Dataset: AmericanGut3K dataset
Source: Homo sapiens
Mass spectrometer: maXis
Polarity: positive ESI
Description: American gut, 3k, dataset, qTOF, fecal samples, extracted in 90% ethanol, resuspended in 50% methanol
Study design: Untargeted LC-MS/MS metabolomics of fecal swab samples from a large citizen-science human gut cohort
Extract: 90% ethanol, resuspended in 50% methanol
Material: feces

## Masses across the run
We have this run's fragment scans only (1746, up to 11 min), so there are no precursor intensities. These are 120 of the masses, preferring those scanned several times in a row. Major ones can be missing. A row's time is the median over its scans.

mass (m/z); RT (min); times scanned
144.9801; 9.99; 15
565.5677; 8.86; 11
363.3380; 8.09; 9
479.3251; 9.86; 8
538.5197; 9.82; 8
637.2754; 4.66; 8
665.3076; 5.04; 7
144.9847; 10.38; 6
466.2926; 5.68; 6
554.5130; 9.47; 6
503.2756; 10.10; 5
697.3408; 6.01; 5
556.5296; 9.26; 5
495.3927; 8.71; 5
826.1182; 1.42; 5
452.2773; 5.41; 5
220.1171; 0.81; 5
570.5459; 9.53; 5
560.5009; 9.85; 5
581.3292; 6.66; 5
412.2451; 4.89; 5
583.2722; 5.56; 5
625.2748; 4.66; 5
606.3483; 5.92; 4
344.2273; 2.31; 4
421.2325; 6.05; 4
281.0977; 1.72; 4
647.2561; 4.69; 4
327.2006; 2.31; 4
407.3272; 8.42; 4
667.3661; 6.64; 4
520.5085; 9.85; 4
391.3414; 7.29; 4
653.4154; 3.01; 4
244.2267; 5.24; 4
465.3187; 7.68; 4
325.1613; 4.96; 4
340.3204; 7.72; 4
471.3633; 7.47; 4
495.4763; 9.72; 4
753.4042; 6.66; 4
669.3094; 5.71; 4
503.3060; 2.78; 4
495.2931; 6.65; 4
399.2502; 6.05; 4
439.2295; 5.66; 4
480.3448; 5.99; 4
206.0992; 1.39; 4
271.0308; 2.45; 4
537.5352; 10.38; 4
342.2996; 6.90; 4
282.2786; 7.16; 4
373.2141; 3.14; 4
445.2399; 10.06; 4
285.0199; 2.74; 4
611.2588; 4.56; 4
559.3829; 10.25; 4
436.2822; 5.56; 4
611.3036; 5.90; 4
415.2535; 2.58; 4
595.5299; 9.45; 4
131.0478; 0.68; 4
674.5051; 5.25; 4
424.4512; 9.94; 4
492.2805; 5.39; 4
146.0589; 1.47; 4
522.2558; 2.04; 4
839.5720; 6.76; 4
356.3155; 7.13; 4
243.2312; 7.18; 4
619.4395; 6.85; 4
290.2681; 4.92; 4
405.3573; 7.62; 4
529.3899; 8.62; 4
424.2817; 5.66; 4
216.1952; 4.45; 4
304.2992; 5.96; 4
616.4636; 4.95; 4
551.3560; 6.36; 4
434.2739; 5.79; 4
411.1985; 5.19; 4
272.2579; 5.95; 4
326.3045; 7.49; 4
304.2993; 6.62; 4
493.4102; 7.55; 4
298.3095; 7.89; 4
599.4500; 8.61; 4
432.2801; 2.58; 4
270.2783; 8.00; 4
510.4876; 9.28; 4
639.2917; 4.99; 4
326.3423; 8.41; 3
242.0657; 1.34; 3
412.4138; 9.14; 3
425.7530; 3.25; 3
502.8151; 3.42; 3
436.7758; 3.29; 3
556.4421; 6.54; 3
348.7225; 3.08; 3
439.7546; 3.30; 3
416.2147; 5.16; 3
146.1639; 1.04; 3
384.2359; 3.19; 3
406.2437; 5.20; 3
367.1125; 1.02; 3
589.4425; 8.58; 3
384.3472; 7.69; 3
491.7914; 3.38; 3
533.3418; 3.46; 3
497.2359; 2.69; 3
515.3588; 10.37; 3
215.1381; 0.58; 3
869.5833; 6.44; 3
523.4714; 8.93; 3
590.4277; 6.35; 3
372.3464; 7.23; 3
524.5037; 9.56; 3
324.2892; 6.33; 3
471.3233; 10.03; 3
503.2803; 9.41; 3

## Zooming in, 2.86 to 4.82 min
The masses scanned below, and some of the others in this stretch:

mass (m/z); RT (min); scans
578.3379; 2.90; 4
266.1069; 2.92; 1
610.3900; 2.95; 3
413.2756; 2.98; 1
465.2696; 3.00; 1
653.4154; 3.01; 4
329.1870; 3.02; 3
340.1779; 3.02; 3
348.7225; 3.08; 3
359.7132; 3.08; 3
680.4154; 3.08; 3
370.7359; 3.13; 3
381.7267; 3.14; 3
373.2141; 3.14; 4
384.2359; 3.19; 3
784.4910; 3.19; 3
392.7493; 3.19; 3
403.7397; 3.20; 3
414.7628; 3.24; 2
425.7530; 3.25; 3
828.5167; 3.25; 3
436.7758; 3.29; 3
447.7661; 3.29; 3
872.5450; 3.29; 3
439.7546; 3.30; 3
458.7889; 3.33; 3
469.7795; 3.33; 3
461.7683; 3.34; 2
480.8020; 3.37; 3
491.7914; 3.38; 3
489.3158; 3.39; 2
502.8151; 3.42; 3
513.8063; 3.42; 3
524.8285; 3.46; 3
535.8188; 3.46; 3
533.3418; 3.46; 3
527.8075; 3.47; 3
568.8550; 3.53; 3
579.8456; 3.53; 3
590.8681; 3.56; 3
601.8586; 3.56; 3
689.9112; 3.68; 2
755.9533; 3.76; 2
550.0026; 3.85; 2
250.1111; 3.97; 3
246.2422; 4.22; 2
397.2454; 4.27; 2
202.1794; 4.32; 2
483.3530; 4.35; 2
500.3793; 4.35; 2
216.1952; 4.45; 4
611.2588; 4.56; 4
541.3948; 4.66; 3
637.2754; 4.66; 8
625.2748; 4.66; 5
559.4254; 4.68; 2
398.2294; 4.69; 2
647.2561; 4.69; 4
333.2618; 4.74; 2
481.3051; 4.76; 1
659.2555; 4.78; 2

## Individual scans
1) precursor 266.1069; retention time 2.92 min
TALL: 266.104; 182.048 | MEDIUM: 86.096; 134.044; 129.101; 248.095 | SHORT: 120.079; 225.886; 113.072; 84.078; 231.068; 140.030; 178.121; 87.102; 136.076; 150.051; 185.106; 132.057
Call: Likely CSc1nc(NCC=C(C)CO)c2[nH]cnc2n1 (C11H15N5OS, [M+H]+).
Possible structures for C11H15N5OS [M+H]+ (probability):
- CSc1nc(NCC=C(C)CO)c2[nH]cnc2n1: 71%
- something else: 29%
Assigned peaks:
- 86.096: C5H12N+ (C6H4N4OS lost)
- 120.079: C8H10N+ (C3H6N4OS lost)
- 129.101: C6H13N2O+ (C5H3N3S lost)
- 134.044: C5H4N5+ (C6H12OS lost)
- 136.076: C8H10NO+ (C3H6N4S lost)
- 182.048: C6H8N5S+ (*Nc1nc(SC)nc2nc[nH]c12)
- 231.068: C11H11N4S+ (H2O + NH3 lost)
- 248.095: C11H14N5S+ (H2O lost)
- 266.104: precursor

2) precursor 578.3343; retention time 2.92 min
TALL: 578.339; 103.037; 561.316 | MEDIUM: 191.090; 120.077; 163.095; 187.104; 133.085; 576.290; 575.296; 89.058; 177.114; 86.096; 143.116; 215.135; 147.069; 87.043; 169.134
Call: Low-mass fragments fit 133.085 C6H13O3+, 87.043 C4H7O2+, 86.096 C5H12N+. Possible markers: 133.085 (polyethylene glycol unit), 86.096 (leucine or isoleucine immonium). No formula scored well. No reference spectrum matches.

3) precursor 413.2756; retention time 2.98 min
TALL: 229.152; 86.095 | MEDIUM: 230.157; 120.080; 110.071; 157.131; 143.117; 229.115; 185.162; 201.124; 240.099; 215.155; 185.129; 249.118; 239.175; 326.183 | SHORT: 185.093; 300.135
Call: Low-mass fragments fit 143.117 C7H15N2O+, 120.080 C8H10N+, 110.071 C5H8N3+, 86.095 C5H12N+. Possible markers: 86.095 (leucine or isoleucine immonium). No formula scored well. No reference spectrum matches.

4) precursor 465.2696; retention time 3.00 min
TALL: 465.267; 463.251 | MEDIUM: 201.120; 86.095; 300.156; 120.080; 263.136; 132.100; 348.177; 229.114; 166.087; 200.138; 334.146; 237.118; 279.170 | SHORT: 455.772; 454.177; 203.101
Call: Low-mass fragments fit 120.080 C8H10N+, 86.095 C5H12N+. Possible markers: 120.080 (phenylalanine immonium), 86.095 (leucine or isoleucine immonium). No formula scored well. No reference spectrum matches.

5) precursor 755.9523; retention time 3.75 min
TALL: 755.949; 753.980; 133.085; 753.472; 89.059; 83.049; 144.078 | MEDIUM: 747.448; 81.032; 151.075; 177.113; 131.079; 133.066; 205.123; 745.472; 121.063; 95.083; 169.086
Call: Low-mass fragments fit 151.075 C9H11O2+, 133.085 C6H13O3+, 89.059 C4H9O2+, 83.049 C5H7O+. Possible markers: 133.085 (polyethylene glycol unit), 89.059 (polyethylene glycol unit). No formula scored well. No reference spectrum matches.

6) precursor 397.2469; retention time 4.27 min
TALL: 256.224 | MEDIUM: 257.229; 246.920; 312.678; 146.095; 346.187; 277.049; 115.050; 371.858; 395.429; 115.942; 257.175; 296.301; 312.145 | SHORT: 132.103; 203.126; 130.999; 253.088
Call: Low-mass fragments fit 146.095 C10H12N+. No formula scored well. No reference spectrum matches.

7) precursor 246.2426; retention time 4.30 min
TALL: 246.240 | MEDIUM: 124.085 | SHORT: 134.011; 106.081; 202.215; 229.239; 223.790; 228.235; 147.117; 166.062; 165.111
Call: Tentative composition C14H32NO2+.

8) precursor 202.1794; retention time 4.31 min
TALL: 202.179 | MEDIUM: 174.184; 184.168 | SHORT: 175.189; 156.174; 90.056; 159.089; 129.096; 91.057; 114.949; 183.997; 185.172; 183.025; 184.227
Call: C11H24NO2+; most likely C11H23NO2 as [M+H]+. No structure assigned. This scan alone may not settle the call.
Assigned peaks:
- 156.174: C10H22N+ (CH2O2 lost)
- 174.184: C10H24NO+ (CO lost)
- 184.168: C11H22NO+ (H2O lost)
- 202.179: precursor

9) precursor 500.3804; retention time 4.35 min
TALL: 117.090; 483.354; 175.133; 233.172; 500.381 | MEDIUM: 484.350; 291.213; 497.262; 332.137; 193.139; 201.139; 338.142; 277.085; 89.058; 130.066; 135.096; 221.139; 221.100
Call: Composition C24H54NO9+; not identified further. This scan alone may not settle the call.

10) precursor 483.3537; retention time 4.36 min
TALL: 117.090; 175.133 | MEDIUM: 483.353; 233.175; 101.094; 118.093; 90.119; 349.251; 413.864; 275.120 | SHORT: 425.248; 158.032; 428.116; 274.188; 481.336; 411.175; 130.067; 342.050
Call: Composition C24H51O9+; not identified further. This scan alone may not settle the call.

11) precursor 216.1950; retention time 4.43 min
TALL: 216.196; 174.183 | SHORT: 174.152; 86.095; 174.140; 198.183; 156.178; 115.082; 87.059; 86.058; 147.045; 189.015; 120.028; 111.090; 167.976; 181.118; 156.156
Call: Tentative composition C12H26NO2+.
Assigned peaks:
- 86.095: C5H12N+ (C7H14O2 lost)
- 174.183: C10H24NO+ (C2H2O lost)
- 198.183: C12H24NO+ (H2O lost)
- 216.196: precursor

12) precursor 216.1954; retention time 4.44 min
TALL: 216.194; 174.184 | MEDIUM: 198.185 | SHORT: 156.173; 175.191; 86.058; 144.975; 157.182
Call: C12H26NO2+; most likely C12H25NO2 as [M+H]+. No structure assigned. This scan alone may not settle the call.
Possible structures for C12H25NO2 [M+H]+ (probability):
- CC(=O)NCCCCCCCCCCO (in silico): 9%
- CCCCCCCCN(CCO)C(C)=O (in silico): 5%
- something else: 86%
Assigned peaks:
- 156.173: C10H22N+ (C2H4O2 lost)
- 174.184: C10H24NO+ (C2H2O lost)
- 216.194: precursor

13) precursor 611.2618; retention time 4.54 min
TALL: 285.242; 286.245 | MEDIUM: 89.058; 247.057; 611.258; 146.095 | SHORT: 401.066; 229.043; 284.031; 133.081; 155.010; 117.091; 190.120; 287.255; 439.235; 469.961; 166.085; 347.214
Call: Low-mass fragments fit 146.095 C10H12N+, 117.091 C6H13O2+, 89.058 C4H9O2+. Possible markers: 89.058 (polyethylene glycol unit). No formula scored well. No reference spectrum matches.

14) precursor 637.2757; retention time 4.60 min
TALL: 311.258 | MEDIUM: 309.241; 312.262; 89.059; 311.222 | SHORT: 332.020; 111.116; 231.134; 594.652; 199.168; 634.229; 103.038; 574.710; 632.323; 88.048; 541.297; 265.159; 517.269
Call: Low-mass fragments fit 111.116 C8H15+, 89.059 C4H9O2+. No formula scored well. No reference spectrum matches.

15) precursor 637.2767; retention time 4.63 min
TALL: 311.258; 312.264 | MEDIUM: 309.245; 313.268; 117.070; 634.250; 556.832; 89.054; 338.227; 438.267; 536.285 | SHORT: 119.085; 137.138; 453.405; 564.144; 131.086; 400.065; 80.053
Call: Low-mass fragments fit 119.085 C9H11+. No formula scored well. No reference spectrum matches.

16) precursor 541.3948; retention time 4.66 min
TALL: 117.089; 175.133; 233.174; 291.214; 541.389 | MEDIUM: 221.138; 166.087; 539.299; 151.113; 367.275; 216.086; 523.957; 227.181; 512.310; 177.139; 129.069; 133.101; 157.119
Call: Likely PPG (9), CC(O)COC(C)COC(C)COC(C)COC(C)COC(C)COC(C)COC(C)COC(C)CO (C27H56O10, [M+H]+). Class: Organooxygen compounds.
Possible structures for C27H56O10 [M+H]+ (probability):
- PPG (9), CC(O)COC(C)COC(C)COC(C)COC(C)COC(C)COC(C)COC(C)COC(C)CO: 83%
- something else: 17%
Assigned peaks:
- 117.089: C6H13O2+
- 129.069: C10H9+
- 133.101: C10H13+
- 233.174: C12H25O4+
- 291.214: C15H31O5+
- 541.389: precursor

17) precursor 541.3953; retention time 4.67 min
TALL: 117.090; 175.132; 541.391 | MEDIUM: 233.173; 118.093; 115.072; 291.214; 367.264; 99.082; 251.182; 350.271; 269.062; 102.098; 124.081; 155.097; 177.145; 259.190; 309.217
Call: Likely PPG (9), CC(O)COC(C)COC(C)COC(C)COC(C)COC(C)COC(C)COC(C)COC(C)CO (C27H56O10, [M+H]+).
Possible structures for C27H56O10 [M+H]+ (probability):
- PPG (9), CC(O)COC(C)COC(C)COC(C)COC(C)COC(C)COC(C)COC(C)COC(C)CO: 83%
- something else: 17%
Assigned peaks:
- 117.090: C6H13O2+
- 175.132: C9H19O3+
- 233.173: C12H25O4+
- 291.214: C15H31O5+
- 541.391: precursor

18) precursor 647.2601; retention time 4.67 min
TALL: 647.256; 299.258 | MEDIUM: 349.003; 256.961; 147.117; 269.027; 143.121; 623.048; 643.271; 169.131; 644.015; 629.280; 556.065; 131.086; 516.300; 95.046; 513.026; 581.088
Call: No formula scored well. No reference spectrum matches.

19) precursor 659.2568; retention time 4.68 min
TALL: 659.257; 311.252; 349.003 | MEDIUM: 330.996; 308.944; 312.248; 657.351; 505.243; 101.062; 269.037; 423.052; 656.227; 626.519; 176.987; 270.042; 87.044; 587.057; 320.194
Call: Low-mass fragments fit 87.044 C4H7O2+. No formula scored well. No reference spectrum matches.

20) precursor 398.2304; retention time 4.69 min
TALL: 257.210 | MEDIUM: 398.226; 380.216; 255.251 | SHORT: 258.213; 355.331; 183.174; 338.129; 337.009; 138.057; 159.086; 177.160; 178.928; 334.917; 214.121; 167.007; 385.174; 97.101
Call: Lipid: LPE 12:0 (C17H36NO7P, [M+H]+).
Assigned peaks:
- 97.101: C7H13+
- 214.121: C14H16NO+
- 257.210: C15H29O3+ (C2H8NO4P lost)
- 380.216: C17H35NO6P+ (H2O lost)
- 398.226: precursor

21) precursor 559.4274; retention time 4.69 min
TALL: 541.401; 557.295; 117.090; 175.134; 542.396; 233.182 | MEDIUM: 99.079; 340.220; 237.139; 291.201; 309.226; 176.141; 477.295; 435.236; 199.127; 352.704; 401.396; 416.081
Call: Low-mass fragments fit 117.090 C6H13O2+, 99.079 C6H11O+. No formula scored well. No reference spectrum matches.

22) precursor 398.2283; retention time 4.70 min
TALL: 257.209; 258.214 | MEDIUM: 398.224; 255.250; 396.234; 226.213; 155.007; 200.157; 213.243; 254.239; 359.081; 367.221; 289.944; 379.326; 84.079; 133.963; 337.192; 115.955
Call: Fragments are those of a lysophosphatidylethanolamine. Mass fits LPE 12:0, C17H36NO7P, as [M+H]+. The spectrum gives chain length, not branching or attachment site.
Assigned peaks:
- 133.963: C2HNO4P+
- 257.209: C15H29O3+ (C2H8NO4P lost)
- 398.224: precursor

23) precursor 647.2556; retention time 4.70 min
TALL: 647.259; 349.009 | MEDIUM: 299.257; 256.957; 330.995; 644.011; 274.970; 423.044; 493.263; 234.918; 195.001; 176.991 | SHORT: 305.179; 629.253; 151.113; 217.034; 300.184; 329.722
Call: No formula scored well. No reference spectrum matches.

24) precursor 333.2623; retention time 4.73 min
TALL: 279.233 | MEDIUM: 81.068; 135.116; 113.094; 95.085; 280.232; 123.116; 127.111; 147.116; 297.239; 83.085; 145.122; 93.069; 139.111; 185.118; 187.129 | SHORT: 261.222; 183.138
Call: Tentative composition C18H37O5+. This scan alone may not settle the call.

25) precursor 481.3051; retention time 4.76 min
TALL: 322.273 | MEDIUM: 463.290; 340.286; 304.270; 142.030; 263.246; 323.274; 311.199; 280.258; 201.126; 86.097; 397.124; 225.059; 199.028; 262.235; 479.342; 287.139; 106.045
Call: No formula scored well. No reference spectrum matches.

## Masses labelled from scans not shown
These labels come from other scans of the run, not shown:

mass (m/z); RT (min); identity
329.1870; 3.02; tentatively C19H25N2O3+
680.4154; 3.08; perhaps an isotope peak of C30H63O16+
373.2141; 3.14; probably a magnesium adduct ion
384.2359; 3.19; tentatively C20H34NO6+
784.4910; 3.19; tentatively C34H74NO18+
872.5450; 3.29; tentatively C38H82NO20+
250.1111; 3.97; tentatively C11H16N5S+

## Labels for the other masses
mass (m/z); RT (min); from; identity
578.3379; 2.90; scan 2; unknown
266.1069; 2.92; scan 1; likely CSc1nc(NCC=C(C)CO)c2[nH]cnc2n1, C11H15N5OS [M+H]+
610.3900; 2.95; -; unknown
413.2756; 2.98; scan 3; unknown
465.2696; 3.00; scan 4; unknown
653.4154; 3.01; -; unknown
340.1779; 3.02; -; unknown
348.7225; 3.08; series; probably an ethoxylated polymer, in a series with steps of C2H4O
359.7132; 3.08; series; probably an ethoxylated polymer, in a series with steps of C2H4O
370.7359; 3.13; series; probably an ethoxylated polymer, in a series with steps of C2H4O
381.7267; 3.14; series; probably an ethoxylated polymer, in a series with steps of C2H4O
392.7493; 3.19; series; probably an ethoxylated polymer, in a series with steps of C2H4O
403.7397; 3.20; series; probably an ethoxylated polymer, in a series with steps of C2H4O
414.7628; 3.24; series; probably an ethoxylated polymer, in a series with steps of C2H4O
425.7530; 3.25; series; probably an ethoxylated polymer, in a series with steps of C2H4O
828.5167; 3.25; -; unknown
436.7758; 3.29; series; probably an ethoxylated polymer, in a series with steps of C2H4O
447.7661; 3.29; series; probably an ethoxylated polymer, in a series with steps of C2H4O
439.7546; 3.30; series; probably an ethoxylated polymer, in a series with steps of C2H4O
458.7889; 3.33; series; probably an ethoxylated polymer, in a series with steps of C2H4O
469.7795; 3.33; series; probably an ethoxylated polymer, in a series with steps of C2H4O
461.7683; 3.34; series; probably an ethoxylated polymer, in a series with steps of C2H4O
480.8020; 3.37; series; probably an ethoxylated polymer, in a series with steps of C2H4O
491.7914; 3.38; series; probably an ethoxylated polymer, in a series with steps of C2H4O
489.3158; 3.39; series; probably an ethoxylated polymer, in a series with steps of C2H4O
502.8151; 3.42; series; probably an ethoxylated polymer, in a series with steps of C2H4O
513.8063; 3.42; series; probably an ethoxylated polymer, in a series with steps of C2H4O
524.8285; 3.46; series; probably an ethoxylated polymer, in a series with steps of C2H4O
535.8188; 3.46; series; probably an ethoxylated polymer, in a series with steps of C2H4O
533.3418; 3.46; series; probably an ethoxylated polymer, in a series with steps of C2H4O
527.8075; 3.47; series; probably an ethoxylated polymer, in a series with steps of C2H4O
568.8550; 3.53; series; probably an ethoxylated polymer, in a series with steps of C2H4O
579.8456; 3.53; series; probably an ethoxylated polymer, in a series with steps of C2H4O
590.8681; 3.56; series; probably an ethoxylated polymer, in a series with steps of C2H4O
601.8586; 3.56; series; probably an ethoxylated polymer, in a series with steps of C2H4O
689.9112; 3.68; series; probably an ethoxylated polymer, in a series with steps of C2H4O
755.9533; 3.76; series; probably an ethoxylated polymer, in a series with steps of C2H4O
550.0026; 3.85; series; probably an ethoxylated polymer, in a series with steps of C2H4O
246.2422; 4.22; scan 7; tentatively C14H32NO2+
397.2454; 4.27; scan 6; unknown
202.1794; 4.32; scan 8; probably C11H23NO2 [M+H]+
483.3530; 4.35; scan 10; probably C24H51O9+
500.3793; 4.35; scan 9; probably C24H54NO9+
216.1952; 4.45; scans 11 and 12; probably C12H25NO2 [M+H]+
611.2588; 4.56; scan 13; unknown
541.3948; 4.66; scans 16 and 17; likely PPG (9), C27H56O10 [M+H]+, usually a lab contaminant
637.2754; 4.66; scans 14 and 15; unknown
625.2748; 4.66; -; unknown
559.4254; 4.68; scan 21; unknown
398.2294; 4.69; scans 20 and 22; LPE 12:0, C17H36NO7P [M+H]+
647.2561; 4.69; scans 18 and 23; unknown
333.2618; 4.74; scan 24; tentatively C18H37O5+
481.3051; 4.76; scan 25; unknown
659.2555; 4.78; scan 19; unknown